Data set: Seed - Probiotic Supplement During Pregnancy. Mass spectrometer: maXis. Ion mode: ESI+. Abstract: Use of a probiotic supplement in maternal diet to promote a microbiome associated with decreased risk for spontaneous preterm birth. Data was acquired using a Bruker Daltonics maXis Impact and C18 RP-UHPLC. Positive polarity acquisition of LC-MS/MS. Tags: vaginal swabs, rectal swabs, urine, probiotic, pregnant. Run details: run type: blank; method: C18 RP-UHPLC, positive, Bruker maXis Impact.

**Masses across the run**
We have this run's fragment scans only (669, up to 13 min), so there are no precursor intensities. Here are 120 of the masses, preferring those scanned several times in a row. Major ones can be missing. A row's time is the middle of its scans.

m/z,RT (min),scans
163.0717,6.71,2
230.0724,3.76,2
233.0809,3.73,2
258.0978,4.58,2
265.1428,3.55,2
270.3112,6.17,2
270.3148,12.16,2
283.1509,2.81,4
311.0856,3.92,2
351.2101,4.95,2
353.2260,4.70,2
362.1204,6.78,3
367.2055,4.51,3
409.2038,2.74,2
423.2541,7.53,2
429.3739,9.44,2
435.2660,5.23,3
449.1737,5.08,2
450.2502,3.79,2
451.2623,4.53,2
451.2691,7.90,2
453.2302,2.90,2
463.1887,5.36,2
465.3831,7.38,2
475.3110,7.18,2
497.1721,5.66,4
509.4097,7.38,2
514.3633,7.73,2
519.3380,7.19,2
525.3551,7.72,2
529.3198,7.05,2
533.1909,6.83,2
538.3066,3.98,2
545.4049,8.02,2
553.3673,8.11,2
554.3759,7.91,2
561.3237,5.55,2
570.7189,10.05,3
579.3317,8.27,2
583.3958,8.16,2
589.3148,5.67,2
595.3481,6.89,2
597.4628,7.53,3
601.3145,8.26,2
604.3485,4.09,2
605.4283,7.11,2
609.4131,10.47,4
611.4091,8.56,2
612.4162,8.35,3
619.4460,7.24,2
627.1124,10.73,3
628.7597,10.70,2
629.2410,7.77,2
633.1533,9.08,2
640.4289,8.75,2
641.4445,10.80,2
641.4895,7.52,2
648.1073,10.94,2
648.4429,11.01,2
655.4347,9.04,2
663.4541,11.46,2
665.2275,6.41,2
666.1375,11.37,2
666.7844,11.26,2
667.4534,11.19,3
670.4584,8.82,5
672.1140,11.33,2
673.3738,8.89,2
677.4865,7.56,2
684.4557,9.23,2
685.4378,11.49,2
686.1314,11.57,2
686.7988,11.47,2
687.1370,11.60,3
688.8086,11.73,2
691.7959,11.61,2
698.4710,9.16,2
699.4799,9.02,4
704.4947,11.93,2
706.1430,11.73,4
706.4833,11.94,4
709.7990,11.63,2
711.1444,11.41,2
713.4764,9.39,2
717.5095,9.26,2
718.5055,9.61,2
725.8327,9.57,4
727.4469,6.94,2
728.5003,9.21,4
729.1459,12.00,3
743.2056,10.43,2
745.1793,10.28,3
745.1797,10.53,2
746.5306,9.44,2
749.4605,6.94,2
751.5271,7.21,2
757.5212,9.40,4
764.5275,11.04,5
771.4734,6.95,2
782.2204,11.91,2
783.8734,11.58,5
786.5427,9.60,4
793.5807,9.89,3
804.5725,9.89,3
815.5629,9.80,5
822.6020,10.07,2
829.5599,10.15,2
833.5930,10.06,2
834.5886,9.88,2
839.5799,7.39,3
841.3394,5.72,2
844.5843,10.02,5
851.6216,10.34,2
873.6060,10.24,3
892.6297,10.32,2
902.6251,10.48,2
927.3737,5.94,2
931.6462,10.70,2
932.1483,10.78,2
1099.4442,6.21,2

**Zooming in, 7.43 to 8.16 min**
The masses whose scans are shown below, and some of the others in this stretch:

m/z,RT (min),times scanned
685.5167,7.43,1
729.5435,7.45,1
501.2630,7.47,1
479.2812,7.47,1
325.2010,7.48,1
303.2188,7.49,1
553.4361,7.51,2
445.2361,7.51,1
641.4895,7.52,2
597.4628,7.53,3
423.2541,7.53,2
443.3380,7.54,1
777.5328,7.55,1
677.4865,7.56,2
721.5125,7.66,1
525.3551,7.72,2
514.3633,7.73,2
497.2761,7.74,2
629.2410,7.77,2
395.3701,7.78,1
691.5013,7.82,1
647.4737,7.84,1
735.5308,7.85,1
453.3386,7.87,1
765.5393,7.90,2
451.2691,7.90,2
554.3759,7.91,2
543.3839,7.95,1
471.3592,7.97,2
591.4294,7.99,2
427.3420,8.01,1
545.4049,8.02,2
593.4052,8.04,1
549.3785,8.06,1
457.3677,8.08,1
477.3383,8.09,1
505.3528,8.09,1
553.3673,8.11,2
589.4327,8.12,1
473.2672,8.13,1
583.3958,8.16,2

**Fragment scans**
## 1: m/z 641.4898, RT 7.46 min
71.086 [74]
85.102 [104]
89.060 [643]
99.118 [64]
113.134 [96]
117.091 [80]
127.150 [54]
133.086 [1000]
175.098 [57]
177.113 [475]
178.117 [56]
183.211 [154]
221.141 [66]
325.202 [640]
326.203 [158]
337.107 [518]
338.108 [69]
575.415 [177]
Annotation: Tentatively C13-Alcohol-10-ethoxylate, CCCCCCCCCCCCCOCCOCCOCCOCCOCCOCCOCCOCCOCCOCCO or a related isomer (C33H68O11, [M+H]+). Likely class: Organooxygen compounds.
Peak formulas, by exact mass: 71.086: C5H11+ | 85.102: C6H13+ | 89.060: C4H9O2+ | 99.118: C7H15+ | 113.134: C8H17+ | 117.091: C6H13O2+ | 127.150: C9H19+ | 133.086: C6H13O3+ | 175.098: C8H15O4+ | 177.113: C8H17O4+ | 183.211: C13H27+ | 221.141: C10H21O5+ | 325.202: C18H29O5+ | 575.415: C31H59O9+
Structure candidates for C33H68O11 [M+H]+, most likely first: C13-Alcohol-10-ethoxylate, CCCCCCCCCCCCCOCCOCCOCCOCCOCCOCCOCCOCCOCCOCCO: 0.30 | something else: 0.70

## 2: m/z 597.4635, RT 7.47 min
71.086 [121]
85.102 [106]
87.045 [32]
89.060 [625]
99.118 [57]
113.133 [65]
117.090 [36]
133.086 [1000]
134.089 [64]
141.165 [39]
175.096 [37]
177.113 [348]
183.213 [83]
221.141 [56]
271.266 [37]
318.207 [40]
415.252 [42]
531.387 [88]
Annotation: Ion C31H65O10+, likely [M+H]+ of C31H64O10; structure open. Likely class: Organooxygen compounds.
Peak formulas, by exact mass: 71.086: C5H11+ | 85.102: C6H13+ | 89.060: C4H9O2+ | 99.118: C7H15+ | 113.133: C8H17+ | 133.086: C6H13O3+ | 177.113: C8H17O4+ | 183.213: C13H27+ | 221.141: C10H21O5+ | 415.252: C18H39O10+ (C13H26 lost) | 531.387: C29H55O8+
Structure candidates for C31H64O10 [M+H]+, most likely first: CCCCCCCCCCCCCOCCOCCOCCOCCOCCOCCOCCOCCOCCO: 0.35 | CCCCCCCCCCC(C)COCCOCCOCCOCCOCCOCCOCCOCCOCCO: 0.04 | CC(C)CCCCCCCCCCOCCOCCOCCOCCOCCOCCOCCOCCOCCO: 0.04 | CCCCCCCC(CCCCC)OCCOCCOCCOCCOCCOCCOCCOCCOCCO: 0.03 | something else: 0.54

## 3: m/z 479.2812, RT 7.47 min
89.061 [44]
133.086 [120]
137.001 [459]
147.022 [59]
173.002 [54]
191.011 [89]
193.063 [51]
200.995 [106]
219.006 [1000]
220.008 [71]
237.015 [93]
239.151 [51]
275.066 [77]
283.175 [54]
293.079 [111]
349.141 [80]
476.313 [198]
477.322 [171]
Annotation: Ranked ion formulas (unconfirmed): C23H44O8P+ 0.11.

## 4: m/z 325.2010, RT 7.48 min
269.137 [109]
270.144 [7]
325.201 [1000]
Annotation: Ion C16H30NaO5+, likely [M+Na]+ of C16H30O5; structure open. Another ion of the same compound would help confirm this.
Peak formulas, by exact mass: 269.137: C12H22NaO5+ (C4H8 lost) | 325.201: C16H30NaO5+ precursor

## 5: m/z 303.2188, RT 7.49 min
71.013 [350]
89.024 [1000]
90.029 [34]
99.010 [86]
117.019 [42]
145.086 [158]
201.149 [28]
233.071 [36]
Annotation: Comes out with scan 4, and the two masses fit one molecule, C16H30O5, as [M+Na]+ there and [M+H]+ here. So this ion is probably C16H31O5+.
Peak formulas, by exact mass: 71.013: C3H3O2+ | 89.024: C3H5O3+ | 99.010: C4H3O3+ | 117.019: C4H5O4+ (C12H26O lost) | 145.086: C7H13O3+ (C9H18O2 lost)
Structure candidates for C16H30O5 [M+H]+, most likely first: dibutyl 2-butoxybutanedioate, CCCCOC(=O)CC(OCCCC)C(=O)OCCCC: 0.42 | bis(2-methylpropyl) 2-(2-methylpropoxy)butanedioate, CC(C)COC(=O)CC(OCC(C)C)C(=O)OCC(C)C: 0.07 | something else: 0.51

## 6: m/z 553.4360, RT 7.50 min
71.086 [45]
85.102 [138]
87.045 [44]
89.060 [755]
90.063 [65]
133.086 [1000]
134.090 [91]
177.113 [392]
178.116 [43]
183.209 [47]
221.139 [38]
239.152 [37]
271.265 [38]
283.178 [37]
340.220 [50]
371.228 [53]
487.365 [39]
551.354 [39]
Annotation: Ion C29H61O9+, likely [M+H]+ of C29H60O9; structure open. A better scan would help confirm this.
Peak formulas, by exact mass: 71.086: C5H11+ | 85.102: C6H13+ | 87.045: C4H7O2+ | 89.060: C4H9O2+ | 133.086: C6H13O3+ | 177.113: C8H17O4+ | 183.209: C13H27+ | 371.228: C16H35O9+ (C13H26 lost)
Structure candidates for C29H60O9 [M+H]+, most likely first: CCCCCCCCCCCCCOCCOCCOCCOCCOCCOCCOCCOCCO: 0.26 | CC(C)CCCCCCCCCCOCCOCCOCCOCCOCCOCCOCCOCCO: 0.03 | something else: 0.71

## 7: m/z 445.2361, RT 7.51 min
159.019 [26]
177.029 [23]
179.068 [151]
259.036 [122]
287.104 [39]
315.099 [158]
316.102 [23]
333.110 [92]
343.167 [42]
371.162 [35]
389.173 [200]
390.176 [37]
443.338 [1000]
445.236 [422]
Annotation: Ion formula probably C20H39NaO7P+. A better scan would help confirm this.

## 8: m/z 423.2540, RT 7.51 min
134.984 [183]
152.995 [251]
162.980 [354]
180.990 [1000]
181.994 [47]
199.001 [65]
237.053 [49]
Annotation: [M+H]+ of C20H39O7P; best candidate, uncertain: dibutyl 2-dibutoxyphosphorylbutanedioate, CCCCOC(=O)CC(C(=O)OCCCC)P(=O)(OCCCC)OCCCC. A better scan would help confirm this.
Peak formulas, by exact mass: 134.984: C3H4O4P+ | 152.995: C3H6O5P+ | 162.980: C4H4O5P+ | 180.990: C4H6O6P+ | 237.053: C8H14O6P+ (C12H26O lost)
Structure candidates for C20H39O7P [M+H]+, most likely first: dibutyl 2-dibutoxyphosphorylbutanedioate, CCCCOC(=O)CC(C(=O)OCCCC)P(=O)(OCCCC)OCCCC: 0.57 | something else: 0.43

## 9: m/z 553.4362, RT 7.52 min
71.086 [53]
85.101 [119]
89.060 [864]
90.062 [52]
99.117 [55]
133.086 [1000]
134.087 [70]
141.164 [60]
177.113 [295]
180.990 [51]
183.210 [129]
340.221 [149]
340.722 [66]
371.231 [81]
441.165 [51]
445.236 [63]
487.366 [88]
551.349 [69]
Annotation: Ion formula probably C29H61O9+. A better scan would help confirm this.
Peak formulas, by exact mass: 71.086: C5H11+ | 85.101: C6H13+ | 89.060: C4H9O2+ | 99.117: C7H15+ | 133.086: C6H13O3+ | 141.164: C10H21+ | 177.113: C8H17O4+ | 183.210: C13H27+ | 371.231: C16H35O9+ (C13H26 lost) | 487.366: C27H51O7+
Structure candidates for C29H60O9 [M+H]+, most likely first: CCCCCCCCCCCCCOCCOCCOCCOCCOCCOCCOCCOCCO: 0.23 | CC(C)CCCCCCCCCCOCCOCCOCCOCCOCCOCCOCCOCCO: 0.03 | something else: 0.74

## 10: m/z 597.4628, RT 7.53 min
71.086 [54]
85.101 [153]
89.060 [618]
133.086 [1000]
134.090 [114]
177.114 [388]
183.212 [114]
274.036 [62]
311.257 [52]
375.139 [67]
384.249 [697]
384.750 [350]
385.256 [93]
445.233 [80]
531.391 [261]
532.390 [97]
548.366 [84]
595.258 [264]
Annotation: Ion C31H65O10+, likely [M+H]+ of C31H64O10; structure open. A better scan would help confirm this.
Peak formulas, by exact mass: 71.086: C5H11+ | 85.101: C6H13+ | 89.060: C4H9O2+ | 133.086: C6H13O3+ | 177.114: C8H17O4+ | 183.212: C13H27+ | 311.257: C19H35O3+ | 531.391: C29H55O8+
Structure candidates for C31H64O10 [M+H]+, most likely first: CCCCCCCCCCCCCOCCOCCOCCOCCOCCOCCOCCOCCOCCO: 0.25 | CCCCCCCCCCC(C)COCCOCCOCCOCCOCCOCCOCCOCCOCCO: 0.03 | CC(C)CCCCCCCCCCOCCOCCOCCOCCOCCOCCOCCOCCOCCO: 0.03 | something else: 0.69

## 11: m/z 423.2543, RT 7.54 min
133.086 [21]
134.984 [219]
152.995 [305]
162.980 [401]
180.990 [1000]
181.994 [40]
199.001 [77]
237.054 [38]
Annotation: [M+H]+ of C20H39O7P; best candidate, uncertain: dibutyl 2-dibutoxyphosphorylbutanedioate, CCCCOC(=O)CC(C(=O)OCCCC)P(=O)(OCCCC)OCCCC. A better scan would help confirm this.
Peak formulas, by exact mass: 134.984: C3H4O4P+ | 152.995: C3H6O5P+ | 162.980: C4H4O5P+ | 180.990: C4H6O6P+
Structure candidates for C20H39O7P [M+H]+, most likely first: dibutyl 2-dibutoxyphosphorylbutanedioate, CCCCOC(=O)CC(C(=O)OCCCC)P(=O)(OCCCC)OCCCC: 0.58 | something else: 0.42

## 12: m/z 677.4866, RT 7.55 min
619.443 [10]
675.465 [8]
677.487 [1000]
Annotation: Ion formula probably C35H70N2O8P+.
Peak formulas, by exact mass: 619.443: C32H64N2O7P+ (C3H6O lost) | 677.487: C35H70N2O8P+ precursor

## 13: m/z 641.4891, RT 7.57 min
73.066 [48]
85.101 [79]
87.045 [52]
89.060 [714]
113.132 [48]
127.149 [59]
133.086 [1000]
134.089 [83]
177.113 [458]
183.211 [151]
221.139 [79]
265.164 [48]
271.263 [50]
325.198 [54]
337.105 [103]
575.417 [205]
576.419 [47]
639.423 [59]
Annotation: Tentatively C13-Alcohol-10-ethoxylate, CCCCCCCCCCCCCOCCOCCOCCOCCOCCOCCOCCOCCOCCOCCO or a related isomer (C33H68O11, [M+H]+).
Peak formulas, by exact mass: 73.066: C4H9O+ | 85.101: C6H13+ | 87.045: C4H7O2+ | 89.060: C4H9O2+ | 113.132: C8H17+ | 127.149: C9H19+ | 133.086: C6H13O3+ | 177.113: C8H17O4+ | 183.211: C13H27+ | 221.139: C10H21O5+ | 265.164: C12H25O6+ | 271.263: C17H35O2+ | 575.417: C31H59O9+
Structure candidates for C33H68O11 [M+H]+, most likely first: C13-Alcohol-10-ethoxylate, CCCCCCCCCCCCCOCCOCCOCCOCCOCCOCCOCCOCCOCCOCCO: 0.34 | CC(C)CCCCCCCCCCOCCOCCOCCOCCOCCOCCOCCOCCOCCOCCO: 0.03 | something else: 0.63

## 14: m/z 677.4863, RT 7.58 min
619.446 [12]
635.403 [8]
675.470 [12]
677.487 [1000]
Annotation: Ion formula probably C35H70N2O8P+. A better scan would help confirm this.

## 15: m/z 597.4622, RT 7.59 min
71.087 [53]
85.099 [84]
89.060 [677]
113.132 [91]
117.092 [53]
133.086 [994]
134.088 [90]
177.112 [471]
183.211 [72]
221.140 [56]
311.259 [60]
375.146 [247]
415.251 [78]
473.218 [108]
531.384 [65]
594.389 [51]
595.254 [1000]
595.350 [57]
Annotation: Ion C31H65O10+, likely [M+H]+ of C31H64O10; structure open. Likely class: Organooxygen compounds. A better scan would help confirm this.
Peak formulas, by exact mass: 71.087: C5H11+ | 89.060: C4H9O2+ | 113.132: C8H17+ | 117.092: C6H13O2+ | 133.086: C6H13O3+ | 177.112: C8H17O4+ | 183.211: C13H27+ | 221.140: C10H21O5+ | 311.259: C19H35O3+ | 415.251: C18H39O10+ (C13H26 lost) | 531.384: C29H55O8+
Structure candidates for C31H64O10 [M+H]+, most likely first: CCCCCCCCCCCCCOCCOCCOCCOCCOCCOCCOCCOCCOCCO: 0.25 | CCCCCCCCCCC(C)COCCOCCOCCOCCOCCOCCOCCOCCOCCO: 0.03 | CC(C)CCCCCCCCCCOCCOCCOCCOCCOCCOCCOCCOCCOCCO: 0.03 | something else: 0.69

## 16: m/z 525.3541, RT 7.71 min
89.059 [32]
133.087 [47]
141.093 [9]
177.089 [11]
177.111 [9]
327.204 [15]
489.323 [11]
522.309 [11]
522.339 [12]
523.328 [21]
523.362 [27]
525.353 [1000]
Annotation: By mass alone: 141.093 C8H13O2+, 89.059 C4H9O2+.

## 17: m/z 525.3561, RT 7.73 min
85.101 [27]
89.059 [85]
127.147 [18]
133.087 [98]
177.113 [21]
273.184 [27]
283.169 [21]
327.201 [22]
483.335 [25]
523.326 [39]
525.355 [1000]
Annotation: By mass alone: 127.147 C9H19+, 89.059 C4H9O2+, 85.101 C6H13+.

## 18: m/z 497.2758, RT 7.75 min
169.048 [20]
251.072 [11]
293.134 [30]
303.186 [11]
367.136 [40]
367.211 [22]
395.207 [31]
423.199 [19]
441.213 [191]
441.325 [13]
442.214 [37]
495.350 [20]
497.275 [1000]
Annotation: Ion formula probably C28H43NaO4P+. Another ion of the same compound would help confirm this.
Peak formulas, by exact mass: 293.134: C16H22O3P+ | 441.213: C24H35NaO4P+ (C4H8 lost) | 497.275: C28H43NaO4P+ precursor

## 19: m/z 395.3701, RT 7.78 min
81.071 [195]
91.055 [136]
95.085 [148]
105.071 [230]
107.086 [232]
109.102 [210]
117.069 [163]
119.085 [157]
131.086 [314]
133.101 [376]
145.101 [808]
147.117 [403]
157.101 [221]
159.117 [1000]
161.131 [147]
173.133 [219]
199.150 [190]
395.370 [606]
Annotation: Ion C29H47+, likely [M+H-2H2O]+ of C29H50O2; structure open.
Peak formulas, by exact mass: 81.071: C6H9+ | 91.055: C7H7+ | 95.085: C7H11+ | 105.071: C8H9+ | 107.086: C8H11+ | 109.102: C8H13+ | 117.069: C9H9+ | 119.085: C9H11+ | 131.086: C10H11+ | 133.101: C10H13+ | 145.101: C11H13+ | 147.117: C11H15+ | 157.101: C12H13+ | 159.117: C12H15+ | 161.131: C12H17+ | 173.133: C13H17+ | 199.150: C15H19+ (C14H28 lost) | 395.370: C29H47+ precursor

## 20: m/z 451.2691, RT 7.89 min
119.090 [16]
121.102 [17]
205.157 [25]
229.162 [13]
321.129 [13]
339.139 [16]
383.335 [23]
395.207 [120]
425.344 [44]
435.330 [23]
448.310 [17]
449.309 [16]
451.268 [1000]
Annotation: Losses from the precursor: C4H8 to 395.207. By mass alone: 121.102 C9H13+.

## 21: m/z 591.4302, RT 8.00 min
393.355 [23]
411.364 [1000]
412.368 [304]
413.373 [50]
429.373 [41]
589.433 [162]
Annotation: Ion C35H59O7+, likely [M+H]+ of C35H58O7; structure open. A better scan would help confirm this.
Peak formulas, by exact mass: 411.364: C29H47O+ (C6H12O6 lost) | 429.373: C29H49O2+ (C6H10O5 lost)
Structure candidates for C35H58O7 [M+H]+, most likely first: CCC(CCC(C)C1CCC2C3C(=O)C=C4CC(OC5OC(CO)C(O)C(O)C5O)CCC4(C)C3CCC12C)C(C)C: 0.43 | something else: 0.57

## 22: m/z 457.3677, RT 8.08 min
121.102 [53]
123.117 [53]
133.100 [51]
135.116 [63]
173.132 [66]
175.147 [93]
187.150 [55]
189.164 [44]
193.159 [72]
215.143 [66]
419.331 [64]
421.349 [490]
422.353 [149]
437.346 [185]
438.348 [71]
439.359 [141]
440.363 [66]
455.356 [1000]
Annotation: Ion formula probably C30H49O3+. A better scan would help confirm this.

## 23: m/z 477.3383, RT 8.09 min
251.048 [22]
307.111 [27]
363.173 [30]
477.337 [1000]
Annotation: Ion formula probably C30H46NaO3+. Another ion of the same compound would help confirm this.

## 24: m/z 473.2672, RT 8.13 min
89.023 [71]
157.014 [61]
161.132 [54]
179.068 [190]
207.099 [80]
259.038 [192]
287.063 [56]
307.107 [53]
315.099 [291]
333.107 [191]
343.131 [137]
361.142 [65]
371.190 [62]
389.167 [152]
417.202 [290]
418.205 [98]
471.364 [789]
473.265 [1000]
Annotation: Losses from the precursor: C4H8 to 417.202. By mass alone: 89.023 C3H5O3+.

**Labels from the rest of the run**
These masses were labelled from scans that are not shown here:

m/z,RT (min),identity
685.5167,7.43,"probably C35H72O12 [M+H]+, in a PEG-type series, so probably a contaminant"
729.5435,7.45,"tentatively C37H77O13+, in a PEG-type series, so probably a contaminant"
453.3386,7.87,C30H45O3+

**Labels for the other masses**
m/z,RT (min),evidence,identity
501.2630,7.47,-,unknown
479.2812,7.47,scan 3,unknown
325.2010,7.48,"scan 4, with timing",probably [M+Na]+ of the molecule that gives 303.2188 (C16H30O5)
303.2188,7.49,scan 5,probably C16H30O5 [M+H]+
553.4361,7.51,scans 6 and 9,"probably C29H60O9 [M+H]+, in a PEG-type series, so probably a contaminant"
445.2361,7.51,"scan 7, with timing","probably [M+Na]+ of the molecule that gives 423.2541 (tentatively dibutyl 2-dibutoxyphosphorylbutanedioate), usually a lab contaminant"
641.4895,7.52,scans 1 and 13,"tentatively C13-Alcohol-10-ethoxylate or an isomer, C33H68O11 [M+H]+, usually a lab contaminant"
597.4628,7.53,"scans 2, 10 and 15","probably C31H64O10 [M+H]+, in a PEG-type series, so probably a contaminant"
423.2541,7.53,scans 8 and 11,"tentatively dibutyl 2-dibutoxyphosphorylbutanedioate, C20H39O7P [M+H]+, usually a lab contaminant"
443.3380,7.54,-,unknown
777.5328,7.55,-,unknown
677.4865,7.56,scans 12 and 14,tentatively C35H70N2O8P+
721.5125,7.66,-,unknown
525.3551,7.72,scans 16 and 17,unknown
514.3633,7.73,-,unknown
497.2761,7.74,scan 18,tentatively C28H43NaO4P+
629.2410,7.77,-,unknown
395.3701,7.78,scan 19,probably C29H50O2 [M+H-2H2O]+
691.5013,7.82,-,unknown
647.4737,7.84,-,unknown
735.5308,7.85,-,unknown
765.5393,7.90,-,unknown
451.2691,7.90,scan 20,unknown
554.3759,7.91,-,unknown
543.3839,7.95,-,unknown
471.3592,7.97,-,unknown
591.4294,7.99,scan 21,probably C35H58O7 [M+H]+
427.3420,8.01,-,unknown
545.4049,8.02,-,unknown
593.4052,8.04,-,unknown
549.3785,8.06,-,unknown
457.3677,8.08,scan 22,tentatively C30H49O3+
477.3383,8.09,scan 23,tentatively C30H46NaO3+
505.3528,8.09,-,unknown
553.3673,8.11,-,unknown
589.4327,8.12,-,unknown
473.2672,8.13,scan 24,unknown
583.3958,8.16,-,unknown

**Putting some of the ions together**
- At 7.49 min, 2 masses probably come from one molecule, C16H30O5: 303.2188 [M+H]+ and 325.2010 [M+Na]+.
- At 7.53 min, 2 masses probably come from one molecule, tentatively dibutyl 2-dibutoxyphosphorylbutanedioate (C20H39O7P), usually a lab contaminant: 423.2541 [M+H]+ and 445.2361 [M+Na]+.